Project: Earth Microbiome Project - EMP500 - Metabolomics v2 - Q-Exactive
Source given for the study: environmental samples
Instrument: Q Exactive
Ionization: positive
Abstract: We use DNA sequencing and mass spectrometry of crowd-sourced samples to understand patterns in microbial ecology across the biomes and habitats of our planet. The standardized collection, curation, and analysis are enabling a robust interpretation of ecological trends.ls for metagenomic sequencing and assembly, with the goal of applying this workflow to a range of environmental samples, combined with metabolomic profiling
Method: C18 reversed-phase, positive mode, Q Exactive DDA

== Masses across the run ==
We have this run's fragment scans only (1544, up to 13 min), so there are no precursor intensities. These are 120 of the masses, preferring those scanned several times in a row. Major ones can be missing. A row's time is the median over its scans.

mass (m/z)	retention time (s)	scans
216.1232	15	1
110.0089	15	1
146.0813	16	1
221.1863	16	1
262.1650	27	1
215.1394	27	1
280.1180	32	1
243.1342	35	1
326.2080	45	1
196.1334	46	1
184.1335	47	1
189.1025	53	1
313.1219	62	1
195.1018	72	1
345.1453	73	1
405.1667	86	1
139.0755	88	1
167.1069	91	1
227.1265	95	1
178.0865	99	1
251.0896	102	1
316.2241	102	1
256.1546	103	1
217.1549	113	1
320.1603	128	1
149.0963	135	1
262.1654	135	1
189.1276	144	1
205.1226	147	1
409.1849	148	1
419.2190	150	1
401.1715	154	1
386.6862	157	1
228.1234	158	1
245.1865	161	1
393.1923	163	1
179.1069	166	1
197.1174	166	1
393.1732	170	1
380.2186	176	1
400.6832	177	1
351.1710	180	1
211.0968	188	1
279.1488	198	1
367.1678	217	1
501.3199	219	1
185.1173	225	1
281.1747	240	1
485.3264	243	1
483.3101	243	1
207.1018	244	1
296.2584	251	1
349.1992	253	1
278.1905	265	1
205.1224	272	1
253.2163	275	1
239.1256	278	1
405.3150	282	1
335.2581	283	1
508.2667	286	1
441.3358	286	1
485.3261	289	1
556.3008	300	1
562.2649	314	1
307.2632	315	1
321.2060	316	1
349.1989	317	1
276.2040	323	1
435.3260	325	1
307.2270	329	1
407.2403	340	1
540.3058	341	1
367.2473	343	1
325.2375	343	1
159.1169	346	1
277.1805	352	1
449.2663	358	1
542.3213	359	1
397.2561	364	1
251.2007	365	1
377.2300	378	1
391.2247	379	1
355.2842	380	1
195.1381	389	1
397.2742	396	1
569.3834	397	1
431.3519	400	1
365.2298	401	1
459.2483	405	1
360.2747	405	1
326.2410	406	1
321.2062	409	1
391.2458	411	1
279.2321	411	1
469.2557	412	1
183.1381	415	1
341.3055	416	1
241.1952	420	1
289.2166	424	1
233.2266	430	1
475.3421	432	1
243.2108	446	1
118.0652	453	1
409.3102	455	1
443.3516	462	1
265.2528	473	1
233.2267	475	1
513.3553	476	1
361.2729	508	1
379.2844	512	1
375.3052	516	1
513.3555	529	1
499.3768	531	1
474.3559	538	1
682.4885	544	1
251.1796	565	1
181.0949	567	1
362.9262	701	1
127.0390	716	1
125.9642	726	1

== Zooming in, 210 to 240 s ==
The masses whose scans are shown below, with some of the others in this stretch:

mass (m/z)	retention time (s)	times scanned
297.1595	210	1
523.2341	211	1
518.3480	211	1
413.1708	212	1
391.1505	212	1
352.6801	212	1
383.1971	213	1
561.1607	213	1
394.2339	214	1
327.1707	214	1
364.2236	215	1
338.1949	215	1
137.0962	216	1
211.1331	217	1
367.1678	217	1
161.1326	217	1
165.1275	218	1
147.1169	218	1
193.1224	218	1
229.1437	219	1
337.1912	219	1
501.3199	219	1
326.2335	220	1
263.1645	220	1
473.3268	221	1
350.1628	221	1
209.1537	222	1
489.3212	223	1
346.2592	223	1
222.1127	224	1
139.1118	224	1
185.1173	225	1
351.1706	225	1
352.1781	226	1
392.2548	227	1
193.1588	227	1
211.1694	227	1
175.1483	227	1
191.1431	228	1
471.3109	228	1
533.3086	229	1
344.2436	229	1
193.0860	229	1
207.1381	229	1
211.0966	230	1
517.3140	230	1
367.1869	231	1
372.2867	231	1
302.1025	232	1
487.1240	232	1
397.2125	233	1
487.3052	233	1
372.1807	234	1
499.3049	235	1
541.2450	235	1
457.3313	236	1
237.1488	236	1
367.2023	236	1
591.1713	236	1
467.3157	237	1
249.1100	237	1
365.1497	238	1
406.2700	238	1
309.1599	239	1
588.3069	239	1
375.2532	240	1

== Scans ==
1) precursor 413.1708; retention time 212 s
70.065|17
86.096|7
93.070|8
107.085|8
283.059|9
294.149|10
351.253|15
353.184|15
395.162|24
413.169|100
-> Fragments with one fitting formula: 107.085 C8H11+, 93.070 C7H9+, 86.096 C5H12N+, 70.065 C4H8N+.

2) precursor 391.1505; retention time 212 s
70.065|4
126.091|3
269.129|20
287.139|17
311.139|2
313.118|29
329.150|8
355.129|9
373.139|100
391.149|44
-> Ion C19H23N2O7+, likely [M+H]+ of C19H22N2O7; structure open. Estimated probability 0.84.
Possible structures for C19H22N2O7 [M+H]+ (probability): 0.28 Cc1c(C=O)[nH]c(Cc2[nH]c(C(=O)O)c(C)c2CCC(=O)O)c1CCC(=O)O; 0.72 other
Peaks: 391.149 C19H23N2O7+ (precursor); 373.139 C19H21N2O6+ (loss of H2O); 355.129 C19H19N2O5+ (loss of 2 H2O); 329.150 C18H21N2O4+ (loss of CH2O3); 313.118 C17H17N2O4+ (loss of C2H6O3); 287.139 C16H19N2O3+; 269.129 C16H17N2O2+

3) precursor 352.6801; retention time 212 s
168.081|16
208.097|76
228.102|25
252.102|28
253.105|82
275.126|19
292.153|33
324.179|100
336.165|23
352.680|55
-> Unassigned.

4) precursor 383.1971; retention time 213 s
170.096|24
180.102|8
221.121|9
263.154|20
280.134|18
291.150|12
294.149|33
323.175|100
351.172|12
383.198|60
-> Ion C22H27N2O4+, likely [M+H]+ of C22H26N2O4; structure open. Estimated probability 0.94.
Peaks: 383.198 C22H27N2O4+ (precursor); 323.175 C20H23N2O2+ (loss of C2H4O2); 294.149 C19H20NO2+ (loss of C3H7NO2); 291.150 C19H19N2O+ (loss of C3H8O3); 280.134 C18H18NO2+; 263.154 C18H19N2+; 180.102 C10H14NO2+; 170.096 C12H12N+

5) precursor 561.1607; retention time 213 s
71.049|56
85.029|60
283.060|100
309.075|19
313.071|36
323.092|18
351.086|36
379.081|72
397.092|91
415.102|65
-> Likely cassiaoccidentalin A, CC1OC(c2c(O)cc3oc(-c4ccc(O)cc4)cc(=O)c3c2O)C(OC2OC(C)C(O)C(O)C2O)C(=O)C1O or a close isomer (C27H28O13, [M+H]+). Estimated probability 0.89. Likely class: Flavonoids.
Possible structures for C27H28O13 [M+H]+ (probability): 0.16 cassiaoccidentalin A, CC1OC(c2c(O)cc3oc(-c4ccc(O)cc4)cc(=O)c3c2O)C(OC2OC(C)C(O)C(O)C2O)C(=O)C1O; 0.04 CC1OC(c2c(O)cc(O)c3c(=O)cc(-c4ccc(O)cc4)oc23)C(OC2OC(C)C(O)C(O)C2O)C(=O)C1O; 0.80 other
Peaks: 415.102 C21H19O9+; 397.092 C21H17O8+; 379.081 C21H15O7+; 351.086 C20H15O6+; 323.092 C19H15O5+; 313.071 C17H13O6+; 309.075 C18H13O5+; 283.060 C16H11O5+; 85.029 C4H5O2+; 71.049 C4H7O+

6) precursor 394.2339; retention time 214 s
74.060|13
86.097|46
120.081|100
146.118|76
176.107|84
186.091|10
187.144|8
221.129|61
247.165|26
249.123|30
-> Ion C20H32N3O5+, likely [M+H]+ of C20H31N3O5; structure open. Estimated probability 1.00. Likely class: Polypeptides.
Possible structures for C20H31N3O5 [M+H]+ (probability): 0.09 COC(=O)C(CC(C)C)NC(=O)C(NC(=O)C(N)Cc1ccccc1)C(C)O (in silico); 0.05 CCC(C)C(NC(=O)C(NC(=O)C(N)Cc1ccccc1)C(C)O)C(=O)OC (in silico); 0.86 other
Peaks: 249.123 C13H17N2O3+; 247.165 C11H23N2O4+; 221.129 C12H17N2O2+; 187.144 C9H19N2O2+; 186.091 C12H12NO+; 176.107 C11H14NO+; 146.118 C7H16NO2+; 120.081 C8H10N+; 86.097 C5H12N+; 74.060 C3H8NO+

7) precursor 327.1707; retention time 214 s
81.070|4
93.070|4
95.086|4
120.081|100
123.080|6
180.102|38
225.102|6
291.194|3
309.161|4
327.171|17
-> Likely COC(=O)C(Cc1ccccc1)NC(=O)C(N)Cc1ccccc1 or a close isomer (C19H22N2O3, [M+H]+). Estimated probability 0.76. Likely class: Carboxylic acids and derivatives.
Peaks: 327.171 C19H23N2O3+ (precursor); 225.102 C14H13N2O+; 180.102 C10H14NO2+; 123.080 C8H11O+; 120.081 C8H10N+; 95.086 C7H11+

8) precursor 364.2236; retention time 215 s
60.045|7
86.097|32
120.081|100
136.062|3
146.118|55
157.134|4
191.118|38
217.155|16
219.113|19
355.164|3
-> Ion C19H30N3O4+, likely [M+H]+ of C19H29N3O4; structure open. Estimated probability 0.98. Likely class: Polypeptides.
Possible structures for C19H29N3O4 [M+H]+ (probability): 0.14 COC(=O)C(CC(C)C)NC(=O)C(Cc1ccccc1)NC(=O)C(C)N (in silico); 0.86 other
Peaks: 219.113 C12H15N2O2+; 217.155 C10H21N2O3+; 191.118 C11H15N2O+; 157.134 C8H17N2O+; 146.118 C7H16NO2+; 120.081 C8H10N+; 86.097 C5H12N+; 60.045 C2H6NO+

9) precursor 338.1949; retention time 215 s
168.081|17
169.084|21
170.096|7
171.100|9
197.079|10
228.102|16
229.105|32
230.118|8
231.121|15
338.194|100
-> Ion formula C21H25N2O2+; adduct and structure open. The selected precursor is its M+1 isotope peak.

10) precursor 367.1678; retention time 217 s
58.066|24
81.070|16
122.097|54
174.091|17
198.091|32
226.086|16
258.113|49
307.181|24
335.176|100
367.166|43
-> Best ion formula, uncertain: C21H23N2O4+. Estimated probability 0.62.
Peaks: 367.166 C21H23N2O4+ (precursor); 258.113 C15H16NO3+; 226.086 C14H12NO2+; 198.091 C13H12NO+; 174.091 C11H12NO+; 122.097 C8H12N+; 81.070 C6H9+; 58.066 C3H8N+

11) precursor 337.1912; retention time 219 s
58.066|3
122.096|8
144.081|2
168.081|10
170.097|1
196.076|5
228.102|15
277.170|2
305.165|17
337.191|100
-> Ion formula C21H25N2O2+; adduct and structure open. Estimated probability 1.00. Likely class: Plumeran-type alkaloids.
Peaks: 337.191 C21H25N2O2+ (precursor); 305.165 C20H21N2O+ (loss of CH4O); 277.170 C19H21N2+ (loss of C2H4O2); 228.102 C14H14NO2+; 196.076 C13H10NO+; 170.097 C12H12N+; 168.081 C12H10N+; 144.081 C10H10N+; 122.096 C8H12N+; 58.066 C3H8N+

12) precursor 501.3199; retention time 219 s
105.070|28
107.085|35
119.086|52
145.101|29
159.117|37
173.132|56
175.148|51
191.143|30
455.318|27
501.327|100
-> Fragments with one fitting formula: 173.132 C13H17+, 159.117 C12H15+, 145.101 C11H13+, 119.086 C9H11+, 107.085 C8H11+, 105.070 C8H9+.

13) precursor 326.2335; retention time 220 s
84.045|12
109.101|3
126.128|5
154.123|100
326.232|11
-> Ion formula C18H32NO4+; adduct and structure open. Estimated probability 1.00.
Peaks: 326.232 C18H32NO4+ (precursor); 154.123 C9H16NO+; 126.128 C8H16N+; 84.045 C4H6NO+

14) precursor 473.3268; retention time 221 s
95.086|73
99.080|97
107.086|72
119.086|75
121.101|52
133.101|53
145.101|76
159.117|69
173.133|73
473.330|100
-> Fragments with one fitting formula: 173.133 C13H17+, 159.117 C12H15+, 145.101 C11H13+, 119.086 C9H11+, 107.086 C8H11+, 99.080 C6H11O+, 95.086 C7H11+.

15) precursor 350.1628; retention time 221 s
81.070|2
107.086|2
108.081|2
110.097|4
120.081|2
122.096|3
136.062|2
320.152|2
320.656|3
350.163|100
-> Ion formula C22H21N3Na+; adduct and structure open. This ion alone may not settle the call. Estimated probability 0.92.
Peaks: 350.163 C22H21N3Na+ (precursor); 122.096 C8H12N+; 120.081 C8H10N+; 110.097 C7H12N+; 108.081 C7H10N+; 107.086 C8H11+; 81.070 C6H9+

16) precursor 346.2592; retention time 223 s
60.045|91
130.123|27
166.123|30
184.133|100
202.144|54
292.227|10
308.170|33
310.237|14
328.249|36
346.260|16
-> Ion C18H36NO5+, likely [M+H]+ of C18H35NO5; structure open. Estimated probability 0.83.
Possible structures for C18H35NO5 [M+H]+ (probability): 0.06 Broussonetine C, O=C(CCCO)CCCCCCCCCC1NC(CO)C(O)C1O; 0.04 Broussonetine D, O=C(CCCCO)CCCCCCCCC1NC(CO)C(O)C1O; 0.90 other
Peaks: 346.260 C18H36NO5+ (precursor); 328.249 C18H34NO4+ (loss of H2O); 310.237 C18H32NO3+ (loss of 2 H2O); 292.227 C18H30NO2+ (loss of 3 H2O); 202.144 C10H20NO3+; 184.133 C10H18NO2+; 166.123 C10H16NO+; 130.123 C7H16NO+; 60.045 C2H6NO+

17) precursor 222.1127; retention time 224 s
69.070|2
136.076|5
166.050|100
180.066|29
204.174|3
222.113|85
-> Ion formula C12H16NO3+; adduct and structure open. Estimated probability 1.00.
Peaks: 222.113 C12H16NO3+ (precursor); 180.066 C9H10NO3+ (loss of C3H6); 166.050 C8H8NO3+ (loss of C4H8); 136.076 C8H10NO+ (loss of C4H6O2)

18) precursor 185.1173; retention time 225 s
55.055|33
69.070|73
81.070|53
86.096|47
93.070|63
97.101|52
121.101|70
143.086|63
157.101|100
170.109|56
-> Fragments with one fitting formula: 97.101 C7H13+, 93.070 C7H9+, 81.070 C6H9+, 69.070 C5H9+.

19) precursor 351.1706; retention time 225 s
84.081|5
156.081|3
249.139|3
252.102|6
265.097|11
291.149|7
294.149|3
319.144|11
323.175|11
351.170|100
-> Ion formula C21H23N2O3+; adduct and structure open. Estimated probability 0.99.
Peaks: 351.170 C21H23N2O3+ (precursor); 323.175 C20H23N2O2+ (loss of CO); 319.144 C20H19N2O2+ (loss of CH4O); 294.149 C19H20NO2+ (loss of C2H3NO); 291.149 C19H19N2O+ (loss of C2H4O2); 265.097 C16H13N2O2+ (loss of C5H10O); 252.102 C16H14NO2+ (loss of C5H9NO); 249.139 C17H17N2+; 156.081 C11H10N+; 84.081 C5H10N+

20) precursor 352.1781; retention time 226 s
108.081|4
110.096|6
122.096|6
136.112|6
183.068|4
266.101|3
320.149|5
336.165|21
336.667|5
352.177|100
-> Fragments with one fitting formula: 136.112 C9H14N+, 122.096 C8H12N+, 110.096 C7H12N+, 108.081 C7H10N+.

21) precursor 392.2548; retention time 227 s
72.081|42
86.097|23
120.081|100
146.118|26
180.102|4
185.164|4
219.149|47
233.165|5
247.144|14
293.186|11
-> Ion C21H34N3O4+, likely [M+H]+ of C21H33N3O4; structure open. Estimated probability 0.97. Likely class: Polypeptides.
Peaks: 293.186 C16H25N2O3+ (loss of C5H9NO); 247.144 C14H19N2O2+; 233.165 C14H21N2O+; 219.149 C13H19N2O+; 146.118 C7H16NO2+; 120.081 C8H10N+; 86.097 C5H12N+; 72.081 C4H10N+

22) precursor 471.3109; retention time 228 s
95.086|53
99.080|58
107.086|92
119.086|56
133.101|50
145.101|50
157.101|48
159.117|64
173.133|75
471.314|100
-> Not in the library, but it fragments like 11-Anhydro-16-oxoalisol A (CC(CC(O)C(O)C(C)(C)O)C1=C2C=CC3C4(C)CCC(=O)C(C)(C)C4CCC3(C)C2(C)CC1=O) offset by -16.0313 = -CH4. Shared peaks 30, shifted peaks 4. Formula C29H42O5, [M+H]+. The formula is firmer than the structure.
Peaks: 471.314 C29H43O5+ (precursor); 173.133 C13H17+; 159.117 C12H15+; 157.101 C12H13+; 145.101 C11H13+; 119.086 C9H11+; 107.086 C8H11+; 95.086 C7H11+

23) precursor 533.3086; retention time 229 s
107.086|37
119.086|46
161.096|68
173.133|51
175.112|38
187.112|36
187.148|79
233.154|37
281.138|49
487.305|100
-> Ion C30H45O8+, likely [M+H]+ of C30H44O8; structure open. Estimated probability 0.87.
Peaks: 487.305 C29H43O6+ (loss of CH2O2); 281.138 C15H21O5+; 233.154 C15H21O2+; 187.148 C14H19+; 187.112 C13H15O+; 175.112 C12H15O+; 173.133 C13H17+; 161.096 C11H13O+; 119.086 C9H11+; 107.086 C8H11+

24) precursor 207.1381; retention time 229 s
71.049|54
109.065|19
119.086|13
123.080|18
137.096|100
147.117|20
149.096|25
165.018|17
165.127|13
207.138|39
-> Ion formula C13H19O2+; adduct and structure open. Estimated probability 0.99.
Peaks: 207.138 C13H19O2+ (precursor); 165.127 C11H17O+ (loss of C2H2O); 149.096 C10H13O+ (loss of C3H6O); 137.096 C9H13O+ (loss of C4H6O); 123.080 C8H11O+ (loss of C5H8O); 119.086 C9H11+ (loss of C4H8O2); 109.065 C7H9O+ (loss of C6H10O); 71.049 C4H7O+

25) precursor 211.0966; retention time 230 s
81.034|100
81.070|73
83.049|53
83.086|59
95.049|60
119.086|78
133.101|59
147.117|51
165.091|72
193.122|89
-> Ion C11H15O4+, likely [M+H]+ of C11H14O4; structure open. Estimated probability 0.70.
Peaks: 165.091 C10H13O2+ (loss of CH2O2); 119.086 C9H11+ (loss of C2H4O4); 95.049 C6H7O+; 83.086 C6H11+; 83.049 C5H7O+; 81.070 C6H9+; 81.034 C5H5O+

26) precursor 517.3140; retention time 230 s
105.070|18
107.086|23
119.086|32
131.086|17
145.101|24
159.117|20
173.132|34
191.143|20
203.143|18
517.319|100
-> Ion C30H45O7+, likely [M+H]+ of C30H44O7; structure open. Estimated probability 0.95.
Peaks: 517.319 C30H45O7+ (precursor); 203.143 C14H19O+; 191.143 C13H19O+; 173.132 C13H17+; 159.117 C12H15+; 145.101 C11H13+; 131.086 C10H11+; 119.086 C9H11+; 107.086 C8H11+; 105.070 C8H9+

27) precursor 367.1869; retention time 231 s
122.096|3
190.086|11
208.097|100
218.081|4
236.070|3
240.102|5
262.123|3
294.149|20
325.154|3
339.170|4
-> Best ion formula, uncertain: C18H27N2O6+. Estimated probability 0.76.
Peaks: 240.102 C15H14NO2+; 208.097 C11H14NO3+; 190.086 C11H12NO2+

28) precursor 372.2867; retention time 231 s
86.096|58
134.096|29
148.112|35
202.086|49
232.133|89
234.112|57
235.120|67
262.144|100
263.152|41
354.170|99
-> Best ion formula, uncertain: C19H38N3O4+. A better scan would help confirm this.

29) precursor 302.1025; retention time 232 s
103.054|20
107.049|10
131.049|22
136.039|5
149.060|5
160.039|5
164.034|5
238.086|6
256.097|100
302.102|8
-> Ion C16H16NO5+, likely [M+H]+ of C16H15NO5; structure open. Estimated probability 0.99. Likely class: Carboxylic acids and derivatives.
Possible structures for C16H15NO5 [M+H]+ (probability): 0.14 O=C(O)c1ccc(O)c(NC(Cc2ccccc2)C(=O)O)c1; 0.86 other
Peaks: 302.102 C16H16NO5+ (precursor); 256.097 C15H14NO3+ (loss of CH2O2); 238.086 C15H12NO2+ (loss of CH2O2 + H2O); 164.034 C8H6NO3+; 160.039 C9H6NO2+; 149.060 C9H9O2+; 136.039 C7H6NO2+; 131.049 C9H7O+; 107.049 C7H7O+; 103.054 C8H7+

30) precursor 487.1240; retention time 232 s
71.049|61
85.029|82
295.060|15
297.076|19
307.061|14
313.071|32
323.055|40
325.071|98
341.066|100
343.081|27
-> Ion formula C24H23O11+; adduct and structure open. Estimated probability 0.98.
Peaks: 343.081 C18H15O7+; 341.066 C18H13O7+; 325.071 C18H13O6+; 323.055 C18H11O6+; 313.071 C17H13O6+; 307.061 C18H11O5+; 297.076 C17H13O5+; 295.060 C17H11O5+; 85.029 C4H5O2+; 71.049 C4H7O+

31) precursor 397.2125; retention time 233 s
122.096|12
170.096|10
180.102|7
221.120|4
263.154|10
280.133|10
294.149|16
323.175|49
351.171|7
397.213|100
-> Ion C23H29N2O4+, likely [M+H]+ of C23H28N2O4; structure open. Estimated probability 0.88.
Peaks: 397.213 C23H29N2O4+ (precursor); 351.171 C21H23N2O3+ (loss of C2H6O); 323.175 C20H23N2O2+ (loss of C3H6O2); 294.149 C19H20NO2+; 280.133 C18H18NO2+; 263.154 C18H19N2+; 180.102 C10H14NO2+; 170.096 C12H12N+; 122.096 C8H12N+

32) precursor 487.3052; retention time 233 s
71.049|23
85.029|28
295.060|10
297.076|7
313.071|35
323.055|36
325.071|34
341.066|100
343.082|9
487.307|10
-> Ion formula C29H43O6+; adduct and structure open. A better scan would help confirm this. Much of the strong signal is not assigned to this ion.

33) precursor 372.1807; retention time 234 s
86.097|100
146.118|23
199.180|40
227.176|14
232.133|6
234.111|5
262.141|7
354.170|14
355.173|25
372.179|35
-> Losses from the precursor: H2O to 354.170. Fragments with one fitting formula: 146.118 C7H16NO2+, 86.097 C5H12N+.

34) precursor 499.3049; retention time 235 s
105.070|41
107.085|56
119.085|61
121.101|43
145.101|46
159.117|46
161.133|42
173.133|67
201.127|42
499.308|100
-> Comes out with scan 26, and together they fit one molecule, C30H44O7, as [M+H]+ there and [M+H-H2O]+ here. So this ion is probably C30H43O6+.
Peaks: 499.308 C30H43O6+ (precursor); 201.127 C14H17O+; 173.133 C13H17+; 161.133 C12H17+; 159.117 C12H15+; 145.101 C11H13+; 119.085 C9H11+; 107.085 C8H11+; 105.070 C8H9+

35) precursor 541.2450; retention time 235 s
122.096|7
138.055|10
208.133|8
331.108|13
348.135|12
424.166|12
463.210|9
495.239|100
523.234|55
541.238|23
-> Ion C31H33N4O5+, likely [M+H]+ of C31H32N4O5; structure open. Estimated probability 0.92.
Peaks: 523.234 C31H31N4O4+ (loss of H2O); 495.239 C30H31N4O3+ (loss of CH2O2); 424.166 C26H22N3O3+; 348.135 C20H18N3O3+; 331.108 C20H15N2O3+; 208.133 C12H18NO2+; 138.055 C7H8NO2+; 122.096 C8H12N+

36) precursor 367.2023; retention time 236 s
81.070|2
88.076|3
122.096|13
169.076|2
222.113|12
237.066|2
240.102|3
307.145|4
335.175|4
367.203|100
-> Ion C22H27N2O3+, likely [M+H]+ of C22H26N2O3; structure open. Estimated probability 0.71.
Possible structures (probability): 0.26 16-methoxy-tabersonine, CCC12C=CCN3CCC4(C(=C(C(=O)OC)C1)Nc1cc(OC)ccc14)C32 as [M+H]+; 0.03 CC=C1C[N+]2(C)C3CC1C(CO)(C(=O)OC)C2Cc1c3[nH]c2ccccc12 as [M]+; 0.71 other
Peaks: 367.203 C22H27N2O3+ (precursor); 335.175 C21H23N2O2+ (loss of CH4O); 307.145 C19H19N2O2+ (loss of C3H8O); 240.102 C15H14NO2+; 237.066 C14H9N2O2+; 222.113 C12H16NO3+; 169.076 C11H9N2+; 122.096 C8H12N+; 88.076 C4H10NO+; 81.070 C6H9+

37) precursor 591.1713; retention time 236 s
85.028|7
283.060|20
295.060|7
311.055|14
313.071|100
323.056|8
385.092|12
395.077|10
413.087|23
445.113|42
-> Ion C28H31O14+, likely [M+H]+ of C28H30O14; structure open. Estimated probability 0.93. Likely class: Flavonoids.
Peaks: 445.113 C22H21O10+; 413.087 C21H17O9+; 395.077 C21H15O8+; 385.092 C20H17O8+; 323.056 C18H11O6+; 313.071 C17H13O6+; 311.055 C17H11O6+; 295.060 C17H11O5+; 283.060 C16H11O5+; 85.028 C4H5O2+

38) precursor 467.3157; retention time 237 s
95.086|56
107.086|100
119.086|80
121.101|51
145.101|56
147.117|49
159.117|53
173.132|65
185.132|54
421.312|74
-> Ion formula C30H43O4+; adduct and structure open. Estimated probability 1.00.
Peaks: 421.312 C29H41O2+ (loss of CH2O2); 185.132 C14H17+; 173.132 C13H17+; 159.117 C12H15+; 145.101 C11H13+; 119.086 C9H11+; 107.086 C8H11+; 95.086 C7H11+

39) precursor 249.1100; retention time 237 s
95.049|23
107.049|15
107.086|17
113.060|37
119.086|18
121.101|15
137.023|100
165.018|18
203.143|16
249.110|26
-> Ion formula C12H18NaO4+; adduct and structure open. This ion alone may not settle the call. Estimated probability 0.97.
Peaks: 249.110 C12H18NaO4+ (precursor); 137.023 C7H5O3+; 119.086 C9H11+; 113.060 C6H9O2+; 107.086 C8H11+; 107.049 C7H7O+; 95.049 C6H7O+

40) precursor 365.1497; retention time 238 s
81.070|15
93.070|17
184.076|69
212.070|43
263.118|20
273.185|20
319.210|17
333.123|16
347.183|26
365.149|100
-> Losses from the precursor: CH4O to 333.123. Fragments with one fitting formula: 93.070 C7H9+, 81.070 C6H9+.

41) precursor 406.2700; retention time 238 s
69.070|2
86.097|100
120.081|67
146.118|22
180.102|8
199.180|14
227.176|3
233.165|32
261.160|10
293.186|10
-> Ion C22H36N3O4+, likely [M+H]+ of C22H35N3O4; structure open. Estimated probability 0.99. Likely class: Polypeptides.
Possible structures for C22H35N3O4 [M+H]+ (probability): 0.19 COC(=O)C(Cc1ccccc1)NC(=O)C(CC(C)C)NC(=O)C(N)CC(C)C (in silico); 0.81 other
Peaks: 293.186 C16H25N2O3+; 261.160 C15H21N2O2+; 233.165 C14H21N2O+; 199.180 C11H23N2O+; 180.102 C10H14NO2+; 146.118 C7H16NO2+; 120.081 C8H10N+; 86.097 C5H12N+

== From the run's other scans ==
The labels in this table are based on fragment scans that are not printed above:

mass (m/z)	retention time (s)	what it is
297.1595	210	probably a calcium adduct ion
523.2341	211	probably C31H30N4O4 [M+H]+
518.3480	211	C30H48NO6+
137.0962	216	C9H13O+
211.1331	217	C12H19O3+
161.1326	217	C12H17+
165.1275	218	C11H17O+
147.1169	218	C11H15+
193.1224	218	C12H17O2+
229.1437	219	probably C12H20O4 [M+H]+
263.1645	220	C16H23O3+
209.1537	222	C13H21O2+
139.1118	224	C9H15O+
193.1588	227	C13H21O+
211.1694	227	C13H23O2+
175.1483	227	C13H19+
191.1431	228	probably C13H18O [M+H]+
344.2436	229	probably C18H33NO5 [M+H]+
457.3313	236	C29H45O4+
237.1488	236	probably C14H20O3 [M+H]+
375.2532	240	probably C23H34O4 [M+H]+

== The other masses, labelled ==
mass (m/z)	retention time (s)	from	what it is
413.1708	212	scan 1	no label
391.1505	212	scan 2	probably C19H22N2O7 [M+H]+
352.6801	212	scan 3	no label
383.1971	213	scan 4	probably C22H26N2O4 [M+H]+
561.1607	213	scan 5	likely cassiaoccidentalin A or an isomer, C27H28O13 [M+H]+
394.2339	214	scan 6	probably C20H31N3O5 [M+H]+
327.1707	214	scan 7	likely COC(=O)C(Cc1ccccc1)NC(=O)C(N)Cc1ccccc1 or an isomer, C19H22N2O3 [M+H]+
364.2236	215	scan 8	probably C19H29N3O4 [M+H]+
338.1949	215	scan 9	perhaps an isotope peak of C21H25N2O2+
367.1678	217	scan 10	tentatively C21H23N2O4+
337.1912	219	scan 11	C21H25N2O2+
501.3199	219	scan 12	no label
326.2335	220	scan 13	C18H32NO4+
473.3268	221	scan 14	no label
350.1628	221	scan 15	probably C22H21N3Na+
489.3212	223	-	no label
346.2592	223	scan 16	probably C18H35NO5 [M+H]+
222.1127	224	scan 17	C12H16NO3+
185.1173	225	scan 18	no label
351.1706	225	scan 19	C21H23N2O3+
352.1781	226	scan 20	no label
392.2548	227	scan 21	probably C21H33N3O4 [M+H]+
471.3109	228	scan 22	probably C29H42O5 [M+H]+
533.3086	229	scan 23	probably C30H44O8 [M+H]+
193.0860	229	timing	probably [M+H-H2O]+ of the molecule that gives 211.0966 (C11H14O4)
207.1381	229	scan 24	C13H19O2+
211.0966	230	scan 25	probably C11H14O4 [M+H]+
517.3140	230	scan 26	probably C30H44O7 [M+H]+
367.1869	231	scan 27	tentatively C18H27N2O6+
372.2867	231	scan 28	tentatively C19H38N3O4+
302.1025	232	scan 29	probably C16H15NO5 [M+H]+
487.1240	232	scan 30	C24H23O11+
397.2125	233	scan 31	probably C23H28N2O4 [M+H]+
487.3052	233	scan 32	probably C29H43O6+ (the spectrum may be mixed)
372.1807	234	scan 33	no label
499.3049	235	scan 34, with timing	probably [M+H-H2O]+ of the molecule that gives 517.3140 (C30H44O7)
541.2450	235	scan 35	probably C31H32N4O5 [M+H]+
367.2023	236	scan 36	probably C22H26N2O3 [M+H]+
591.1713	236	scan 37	probably C28H30O14 [M+H]+
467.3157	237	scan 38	C30H43O4+
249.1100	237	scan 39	probably C12H18NaO4+
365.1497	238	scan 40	no label
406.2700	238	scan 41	probably C22H35N3O4 [M+H]+
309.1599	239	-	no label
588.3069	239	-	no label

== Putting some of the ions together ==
- At 230 s, 2 masses probably come from one molecule, C11H14O4: 211.0966 [M+H]+ and 193.0860 [M+H-H2O]+.
- At 230 s, 2 masses probably come from one molecule, C30H44O7: 517.3140 [M+H]+ and 499.3049 [M+H-H2O]+.